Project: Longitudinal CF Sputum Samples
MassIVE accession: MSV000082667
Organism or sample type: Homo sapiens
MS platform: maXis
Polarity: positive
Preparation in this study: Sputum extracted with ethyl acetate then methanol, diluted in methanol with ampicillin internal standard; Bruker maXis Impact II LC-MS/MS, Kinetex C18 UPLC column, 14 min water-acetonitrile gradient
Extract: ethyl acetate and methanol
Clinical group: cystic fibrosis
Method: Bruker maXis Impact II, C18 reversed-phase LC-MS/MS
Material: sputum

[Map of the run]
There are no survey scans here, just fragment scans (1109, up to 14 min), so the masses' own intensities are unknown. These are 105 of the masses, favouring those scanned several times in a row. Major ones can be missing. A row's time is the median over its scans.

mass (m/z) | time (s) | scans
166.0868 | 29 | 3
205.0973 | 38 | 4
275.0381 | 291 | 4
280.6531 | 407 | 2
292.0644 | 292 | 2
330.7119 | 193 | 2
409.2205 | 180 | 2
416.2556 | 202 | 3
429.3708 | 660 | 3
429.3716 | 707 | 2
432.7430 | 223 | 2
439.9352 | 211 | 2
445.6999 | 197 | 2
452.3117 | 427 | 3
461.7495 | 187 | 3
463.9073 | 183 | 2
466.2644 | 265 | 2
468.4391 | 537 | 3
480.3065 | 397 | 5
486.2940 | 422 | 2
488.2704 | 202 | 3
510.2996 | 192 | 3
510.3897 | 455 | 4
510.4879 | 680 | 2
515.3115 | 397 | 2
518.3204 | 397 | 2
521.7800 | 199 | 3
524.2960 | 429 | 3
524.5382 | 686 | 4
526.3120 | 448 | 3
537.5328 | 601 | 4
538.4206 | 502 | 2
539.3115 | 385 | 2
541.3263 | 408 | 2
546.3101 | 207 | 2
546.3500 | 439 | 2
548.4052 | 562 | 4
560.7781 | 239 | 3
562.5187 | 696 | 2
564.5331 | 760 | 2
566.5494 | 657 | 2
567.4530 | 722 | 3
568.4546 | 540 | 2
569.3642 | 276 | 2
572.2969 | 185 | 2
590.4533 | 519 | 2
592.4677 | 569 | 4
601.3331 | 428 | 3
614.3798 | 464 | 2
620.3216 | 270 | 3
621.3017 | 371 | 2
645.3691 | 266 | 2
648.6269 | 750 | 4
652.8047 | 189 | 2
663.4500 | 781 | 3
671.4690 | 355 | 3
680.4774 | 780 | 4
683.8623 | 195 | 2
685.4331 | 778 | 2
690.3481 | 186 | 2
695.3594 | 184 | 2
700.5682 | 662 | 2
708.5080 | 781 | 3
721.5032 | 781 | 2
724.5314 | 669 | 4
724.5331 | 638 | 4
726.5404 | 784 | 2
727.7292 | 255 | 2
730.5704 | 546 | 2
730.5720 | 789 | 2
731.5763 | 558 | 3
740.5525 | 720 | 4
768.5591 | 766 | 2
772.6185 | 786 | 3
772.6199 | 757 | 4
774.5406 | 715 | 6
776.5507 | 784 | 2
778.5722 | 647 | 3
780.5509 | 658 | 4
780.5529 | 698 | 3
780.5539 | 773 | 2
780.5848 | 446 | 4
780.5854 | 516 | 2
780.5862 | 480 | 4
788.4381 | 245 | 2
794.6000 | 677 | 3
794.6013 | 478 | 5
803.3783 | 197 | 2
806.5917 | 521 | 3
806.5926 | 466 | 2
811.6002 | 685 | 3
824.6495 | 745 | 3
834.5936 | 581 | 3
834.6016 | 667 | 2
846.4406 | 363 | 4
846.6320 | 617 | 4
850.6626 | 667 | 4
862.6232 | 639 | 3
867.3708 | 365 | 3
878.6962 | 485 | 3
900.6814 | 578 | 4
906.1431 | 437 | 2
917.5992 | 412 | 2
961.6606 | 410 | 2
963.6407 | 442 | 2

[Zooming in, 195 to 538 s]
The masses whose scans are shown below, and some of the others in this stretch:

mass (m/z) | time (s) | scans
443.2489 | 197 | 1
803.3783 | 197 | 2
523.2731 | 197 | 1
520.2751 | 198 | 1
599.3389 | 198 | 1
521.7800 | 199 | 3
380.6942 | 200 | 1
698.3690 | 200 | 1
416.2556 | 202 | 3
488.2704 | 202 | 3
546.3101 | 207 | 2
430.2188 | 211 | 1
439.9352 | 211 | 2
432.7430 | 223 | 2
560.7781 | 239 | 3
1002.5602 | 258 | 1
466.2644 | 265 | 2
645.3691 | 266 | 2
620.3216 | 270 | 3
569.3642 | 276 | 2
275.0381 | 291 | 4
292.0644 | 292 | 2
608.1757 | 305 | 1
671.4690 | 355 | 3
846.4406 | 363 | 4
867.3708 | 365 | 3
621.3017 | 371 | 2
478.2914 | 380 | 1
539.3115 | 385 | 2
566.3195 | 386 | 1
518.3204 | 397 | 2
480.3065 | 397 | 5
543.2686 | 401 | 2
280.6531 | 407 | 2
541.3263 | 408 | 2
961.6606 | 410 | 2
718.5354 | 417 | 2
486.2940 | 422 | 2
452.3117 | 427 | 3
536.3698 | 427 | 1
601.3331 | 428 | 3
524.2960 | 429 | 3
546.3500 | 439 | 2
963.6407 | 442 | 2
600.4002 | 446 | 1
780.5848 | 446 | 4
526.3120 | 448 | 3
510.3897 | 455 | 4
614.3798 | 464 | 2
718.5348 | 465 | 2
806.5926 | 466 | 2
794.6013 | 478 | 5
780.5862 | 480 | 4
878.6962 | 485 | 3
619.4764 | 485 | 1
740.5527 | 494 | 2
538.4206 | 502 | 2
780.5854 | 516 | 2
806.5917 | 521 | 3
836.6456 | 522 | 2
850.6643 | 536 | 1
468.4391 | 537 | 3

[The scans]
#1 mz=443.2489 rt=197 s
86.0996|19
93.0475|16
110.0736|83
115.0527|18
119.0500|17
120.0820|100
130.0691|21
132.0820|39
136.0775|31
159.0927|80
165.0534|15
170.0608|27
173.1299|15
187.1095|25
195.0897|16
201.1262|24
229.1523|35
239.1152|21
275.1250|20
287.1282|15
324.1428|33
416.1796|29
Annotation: By mass alone: 136.0775 C8H10NO+, 132.0820 C9H10N+, 120.0820 C8H10N+. Commonly read as 136.0775 (tyrosine immonium), 120.0820 (phenylalanine immonium), though other structures fit.

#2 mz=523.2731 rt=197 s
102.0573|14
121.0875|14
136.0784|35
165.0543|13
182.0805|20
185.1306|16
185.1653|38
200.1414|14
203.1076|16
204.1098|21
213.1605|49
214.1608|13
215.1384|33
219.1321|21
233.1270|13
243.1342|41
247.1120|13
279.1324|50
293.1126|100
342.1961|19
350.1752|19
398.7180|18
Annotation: Best ion formula, uncertain: C25H39N4O8+.
Peaks: 121.0875 C5H13O3+; 185.1306 C9H17N2O2+; 185.1653 C10H21N2O+; 203.1076 C13H15O2+; 213.1605 C11H21N2O2+; 214.1608 C15H20N+; 215.1384 C10H19N2O3+; 243.1342 C11H19N2O4+; 247.1120 C18H15O+; 279.1324 C9H19N4O6+

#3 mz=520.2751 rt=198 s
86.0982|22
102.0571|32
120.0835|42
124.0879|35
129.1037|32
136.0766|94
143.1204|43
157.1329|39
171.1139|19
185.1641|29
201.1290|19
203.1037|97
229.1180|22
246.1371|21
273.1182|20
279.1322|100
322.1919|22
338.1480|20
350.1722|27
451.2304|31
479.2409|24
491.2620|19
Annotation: Best ion formula, uncertain: C25H38N5O7+. A better scan would help confirm this.
Peaks: 124.0879 C6H10N3+; 129.1037 C6H13N2O+; 136.0766 C8H10NO+; 171.1139 C8H15N2O2+; 201.1290 C14H17O+; 203.1037 C8H15N2O4+; 246.1371 C12H16N5O+; 279.1322 C9H19N4O6+; 322.1919 C20H24N3O+; 338.1480 C14H20N5O5+; 350.1722 C17H24N3O5+; 451.2304 C22H33N3O7+•; 479.2409 C22H33N5O7+•

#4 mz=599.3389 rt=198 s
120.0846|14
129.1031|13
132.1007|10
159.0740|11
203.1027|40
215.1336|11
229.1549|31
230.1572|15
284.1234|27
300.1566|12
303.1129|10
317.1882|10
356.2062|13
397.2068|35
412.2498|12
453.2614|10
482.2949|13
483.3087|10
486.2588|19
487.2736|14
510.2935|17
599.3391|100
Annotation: Likely formula C27H46N6O9 ([M+H]+, ion C27H47N6O9+). A better scan would help confirm this.
Peaks: 129.1031 C6H13N2O+; 203.1027 C8H15N2O4+; 229.1549 C11H21N2O3+; 300.1566 C13H22N3O5+; 317.1882 C18H25N2O3+; 397.2068 C13H29N6O8+; 487.2736 C26H37N3O6+•; 510.2935 C24H40N5O7+; 599.3391 precursor

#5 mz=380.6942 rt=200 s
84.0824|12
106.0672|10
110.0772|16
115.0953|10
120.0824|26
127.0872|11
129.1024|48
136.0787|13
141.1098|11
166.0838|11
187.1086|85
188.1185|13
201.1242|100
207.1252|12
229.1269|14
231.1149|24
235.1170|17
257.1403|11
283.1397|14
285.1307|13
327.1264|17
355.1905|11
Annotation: By mass alone: 120.0824 C8H10N+, 84.0824 C5H10N+. Commonly read as 120.0824 (phenylalanine immonium), though other structures fit.

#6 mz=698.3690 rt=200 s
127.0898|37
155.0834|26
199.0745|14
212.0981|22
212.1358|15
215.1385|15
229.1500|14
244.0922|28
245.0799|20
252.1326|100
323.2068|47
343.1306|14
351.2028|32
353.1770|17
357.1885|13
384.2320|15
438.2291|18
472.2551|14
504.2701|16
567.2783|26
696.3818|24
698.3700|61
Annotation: Best ion formula, uncertain: C31H52N7O11+. A better scan would help confirm this.
Peaks: 155.0834 C7H11N2O2+; 199.0745 C9H7N6+; 212.1358 C5H18N5O4+; 245.0799 C10H9N6O2+; 252.1326 C7H18N5O5+; 384.2320 C22H30N3O3+; 438.2291 C23H34O8+•; 698.3700 precursor

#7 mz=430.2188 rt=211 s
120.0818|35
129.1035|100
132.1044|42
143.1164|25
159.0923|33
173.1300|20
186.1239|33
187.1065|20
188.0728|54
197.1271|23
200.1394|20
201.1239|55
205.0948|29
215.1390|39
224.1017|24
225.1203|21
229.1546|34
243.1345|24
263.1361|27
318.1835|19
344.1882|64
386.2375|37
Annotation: By mass alone: 159.0923 C10H11N2+, 129.1035 C6H13N2O+, 120.0818 C8H10N+. Commonly read as 159.0923 (tryptophan immonium), 120.0818 (phenylalanine immonium), though other structures fit.

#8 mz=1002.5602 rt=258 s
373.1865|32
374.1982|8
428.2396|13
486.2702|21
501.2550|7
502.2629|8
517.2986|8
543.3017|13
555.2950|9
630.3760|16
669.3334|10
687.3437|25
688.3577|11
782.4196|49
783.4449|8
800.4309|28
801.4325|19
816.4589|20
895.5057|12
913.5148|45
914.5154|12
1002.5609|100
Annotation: Best ion formula, uncertain: C50H84NO19+.
Peaks: 373.1865 C18H29O8+; 374.1982 C21H28NO5+; 428.2396 C32H30N+; 486.2702 C24H40NO9+; 501.2550 C21H41O13+; 502.2629 C31H36NO5+; 517.2986 C33H41O5+; 630.3760 C28H56NO14+; 669.3334 C30H53O16+; 687.3437 C30H55O17+; 688.3577 C33H54NO14+; 782.4196 C36H64NO17+; 783.4449 C37H67O17+; 800.4309 C36H66NO18+; 801.4325 C40H65O16+; 816.4589 C37H70NO18+; 895.5057 C47H75O16+; 913.5148 C47H77O17+; 1002.5609 precursor

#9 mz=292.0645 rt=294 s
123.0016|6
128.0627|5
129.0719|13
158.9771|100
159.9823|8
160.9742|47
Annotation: Best ion formula, uncertain: C16H16Cl2N+. This ion alone may not settle the call.
Peaks: 158.9771 C7H5Cl2+

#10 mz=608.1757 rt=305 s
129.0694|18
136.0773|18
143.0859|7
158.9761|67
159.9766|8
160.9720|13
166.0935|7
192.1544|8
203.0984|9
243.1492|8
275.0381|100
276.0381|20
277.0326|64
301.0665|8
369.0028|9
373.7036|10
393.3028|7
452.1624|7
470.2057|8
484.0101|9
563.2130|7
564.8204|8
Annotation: By mass alone: 143.0859 C11H11+, 136.0773 C8H10NO+. Commonly read as 136.0773 (tyrosine immonium), though other structures fit.

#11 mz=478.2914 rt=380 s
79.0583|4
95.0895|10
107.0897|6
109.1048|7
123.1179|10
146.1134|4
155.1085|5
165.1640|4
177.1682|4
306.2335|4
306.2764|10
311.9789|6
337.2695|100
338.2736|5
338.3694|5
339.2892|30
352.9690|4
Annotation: Composition C23H45NO7P+; not identified further.
Peaks: 123.1179 C9H15+; 155.1085 C9H15O2+; 165.1640 C12H21+; 339.2892 C21H39O3+

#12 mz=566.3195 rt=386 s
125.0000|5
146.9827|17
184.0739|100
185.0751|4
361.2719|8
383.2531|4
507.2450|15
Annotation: Composition C28H50NNaO7P+; not identified further.
Peaks: 146.9827 C2H5NaO4P+; 361.2719 C21H38NaO3+

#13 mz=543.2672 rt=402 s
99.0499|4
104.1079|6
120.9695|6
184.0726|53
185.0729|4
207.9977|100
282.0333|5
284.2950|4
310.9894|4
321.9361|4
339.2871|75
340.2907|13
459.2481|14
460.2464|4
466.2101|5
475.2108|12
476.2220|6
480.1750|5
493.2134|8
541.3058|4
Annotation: Neutral losses: C5H8 to 475.2108. By mass alone: 104.1079 C5H14NO+.

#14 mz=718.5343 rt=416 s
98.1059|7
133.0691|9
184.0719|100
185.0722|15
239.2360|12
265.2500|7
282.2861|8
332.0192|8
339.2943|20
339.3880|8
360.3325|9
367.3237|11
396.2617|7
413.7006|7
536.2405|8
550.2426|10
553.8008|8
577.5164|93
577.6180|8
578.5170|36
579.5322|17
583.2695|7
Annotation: Composition C39H77NO8P+; not identified further.
Peaks: 339.2943 C24H37N+•; 367.3237 C23H43O3+

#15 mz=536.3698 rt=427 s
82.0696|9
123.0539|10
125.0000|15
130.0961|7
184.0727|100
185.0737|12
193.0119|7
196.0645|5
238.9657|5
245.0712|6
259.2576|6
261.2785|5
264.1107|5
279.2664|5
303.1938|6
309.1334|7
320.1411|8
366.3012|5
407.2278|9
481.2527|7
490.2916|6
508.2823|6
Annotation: Composition C27H55NO7P+; not identified further.
Peaks: 125.0000 C2H6O4P+; 366.3012 C22H40NO3+

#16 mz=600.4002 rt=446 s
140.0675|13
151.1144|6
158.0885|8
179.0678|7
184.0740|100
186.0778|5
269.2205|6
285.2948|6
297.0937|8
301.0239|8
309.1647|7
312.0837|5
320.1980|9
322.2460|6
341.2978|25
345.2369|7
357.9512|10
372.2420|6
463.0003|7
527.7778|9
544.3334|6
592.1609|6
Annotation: Best ion formula, uncertain: C32H59NO7P+. Class: Glycerophospholipids.
Peaks: 320.1980 C15H31NO4P+

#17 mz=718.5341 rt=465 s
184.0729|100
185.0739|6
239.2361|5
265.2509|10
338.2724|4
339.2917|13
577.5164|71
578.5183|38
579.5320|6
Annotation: Composition C39H77NO8P+; not identified further.
Peaks: 338.2724 C20H36NO3+; 339.2917 C21H39O3+; 578.5183 C36H68NO4+

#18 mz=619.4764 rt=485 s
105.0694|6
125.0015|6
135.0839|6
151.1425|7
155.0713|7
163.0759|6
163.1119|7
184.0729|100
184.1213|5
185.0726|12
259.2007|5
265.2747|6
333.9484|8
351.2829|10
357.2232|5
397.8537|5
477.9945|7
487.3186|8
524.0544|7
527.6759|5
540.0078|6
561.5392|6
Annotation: Level 3: SM 28:1;O2 | C33H67N2O6P | [M+H]+. Sum composition; the individual chains are not resolved.
Peaks: 105.0694 C8H9+; 125.0015 C2H6O4P+; 155.0713 C8H11O3+; 163.0759 C10H11O2+; 163.1119 C11H15O+

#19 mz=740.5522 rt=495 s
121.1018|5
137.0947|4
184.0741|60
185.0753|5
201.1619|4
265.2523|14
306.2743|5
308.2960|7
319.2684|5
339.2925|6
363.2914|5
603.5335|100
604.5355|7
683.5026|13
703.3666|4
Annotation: Level 3: PC O-34:4 | C42H78NO7P | [M+H]+. Only the total of carbons and double bonds is known.
Peaks: 121.1018 C9H13+; 265.2523 C18H33O+; 308.2960 C20H38NO+; 339.2925 C21H39O3+; 363.2914 C23H39O3+; 683.5026 C39H72O7P+

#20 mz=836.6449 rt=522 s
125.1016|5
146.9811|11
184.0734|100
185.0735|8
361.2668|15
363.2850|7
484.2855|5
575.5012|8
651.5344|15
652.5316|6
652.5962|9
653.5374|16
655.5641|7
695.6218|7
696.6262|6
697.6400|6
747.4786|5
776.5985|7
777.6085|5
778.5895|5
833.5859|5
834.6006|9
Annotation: Best ion formula, uncertain: C49H91NO7P+. A better scan would help confirm this.
Peaks: 484.2855 C25H43NO6P+; 651.5344 C36H76O7P+; 652.5316 C35H75NO7P+; 776.5985 C46H83NO6P+

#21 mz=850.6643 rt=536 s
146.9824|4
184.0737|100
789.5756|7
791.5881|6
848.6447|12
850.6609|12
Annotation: Likely formula C50H92NO7P ([M+H]+, ion C50H93NO7P+).

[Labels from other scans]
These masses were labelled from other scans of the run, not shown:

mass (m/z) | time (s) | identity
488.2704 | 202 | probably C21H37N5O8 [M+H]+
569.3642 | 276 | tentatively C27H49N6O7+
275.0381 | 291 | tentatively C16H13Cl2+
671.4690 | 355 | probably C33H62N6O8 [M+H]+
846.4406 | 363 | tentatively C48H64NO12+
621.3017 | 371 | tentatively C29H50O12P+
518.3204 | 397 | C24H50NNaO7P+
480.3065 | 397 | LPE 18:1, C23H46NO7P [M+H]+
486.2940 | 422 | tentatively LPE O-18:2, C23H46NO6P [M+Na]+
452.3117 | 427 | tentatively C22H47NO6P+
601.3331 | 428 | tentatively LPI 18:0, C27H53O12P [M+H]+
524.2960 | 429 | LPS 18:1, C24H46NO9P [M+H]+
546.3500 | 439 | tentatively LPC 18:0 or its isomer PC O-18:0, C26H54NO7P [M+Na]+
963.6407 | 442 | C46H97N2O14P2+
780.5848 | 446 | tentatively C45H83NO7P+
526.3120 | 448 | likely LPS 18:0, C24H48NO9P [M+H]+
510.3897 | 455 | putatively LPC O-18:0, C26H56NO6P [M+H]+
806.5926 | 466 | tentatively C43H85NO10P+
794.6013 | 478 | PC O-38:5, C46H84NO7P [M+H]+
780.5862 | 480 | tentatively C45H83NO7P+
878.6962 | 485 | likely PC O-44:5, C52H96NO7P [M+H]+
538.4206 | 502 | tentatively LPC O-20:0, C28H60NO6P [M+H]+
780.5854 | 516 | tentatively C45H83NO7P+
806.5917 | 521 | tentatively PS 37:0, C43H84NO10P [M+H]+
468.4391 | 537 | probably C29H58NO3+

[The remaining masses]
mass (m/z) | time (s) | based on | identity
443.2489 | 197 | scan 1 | unknown
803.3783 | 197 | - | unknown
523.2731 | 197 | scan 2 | tentatively C25H39N4O8+
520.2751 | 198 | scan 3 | tentatively C25H38N5O7+
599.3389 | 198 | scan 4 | probably C27H46N6O9 [M+H]+
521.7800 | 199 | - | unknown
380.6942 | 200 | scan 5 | unknown
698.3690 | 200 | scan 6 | tentatively C31H52N7O11+
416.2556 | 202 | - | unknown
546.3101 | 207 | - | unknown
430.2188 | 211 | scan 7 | unknown
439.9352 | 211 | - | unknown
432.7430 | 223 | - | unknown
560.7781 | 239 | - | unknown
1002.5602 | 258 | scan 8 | tentatively C50H84NO19+
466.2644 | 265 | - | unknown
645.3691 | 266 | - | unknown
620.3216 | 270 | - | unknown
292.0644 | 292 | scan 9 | tentatively C16H16Cl2N+
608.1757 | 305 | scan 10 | unknown
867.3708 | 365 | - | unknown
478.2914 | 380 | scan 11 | C23H45NO7P+
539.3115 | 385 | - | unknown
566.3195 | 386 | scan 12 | C28H50NNaO7P+
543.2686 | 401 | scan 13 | unknown
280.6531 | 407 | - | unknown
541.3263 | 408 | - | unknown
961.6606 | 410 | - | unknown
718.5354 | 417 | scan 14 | C39H77NO8P+
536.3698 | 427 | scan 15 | C27H55NO7P+
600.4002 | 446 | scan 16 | tentatively C32H59NO7P+
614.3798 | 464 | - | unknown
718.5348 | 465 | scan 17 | C39H77NO8P+
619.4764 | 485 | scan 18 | SM 28:1;O2, C33H67N2O6P [M+H]+
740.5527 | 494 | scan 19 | PC O-34:4, C42H78NO7P [M+H]+
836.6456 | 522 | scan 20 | tentatively C49H91NO7P+
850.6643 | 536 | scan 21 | probably C50H92NO7P [M+H]+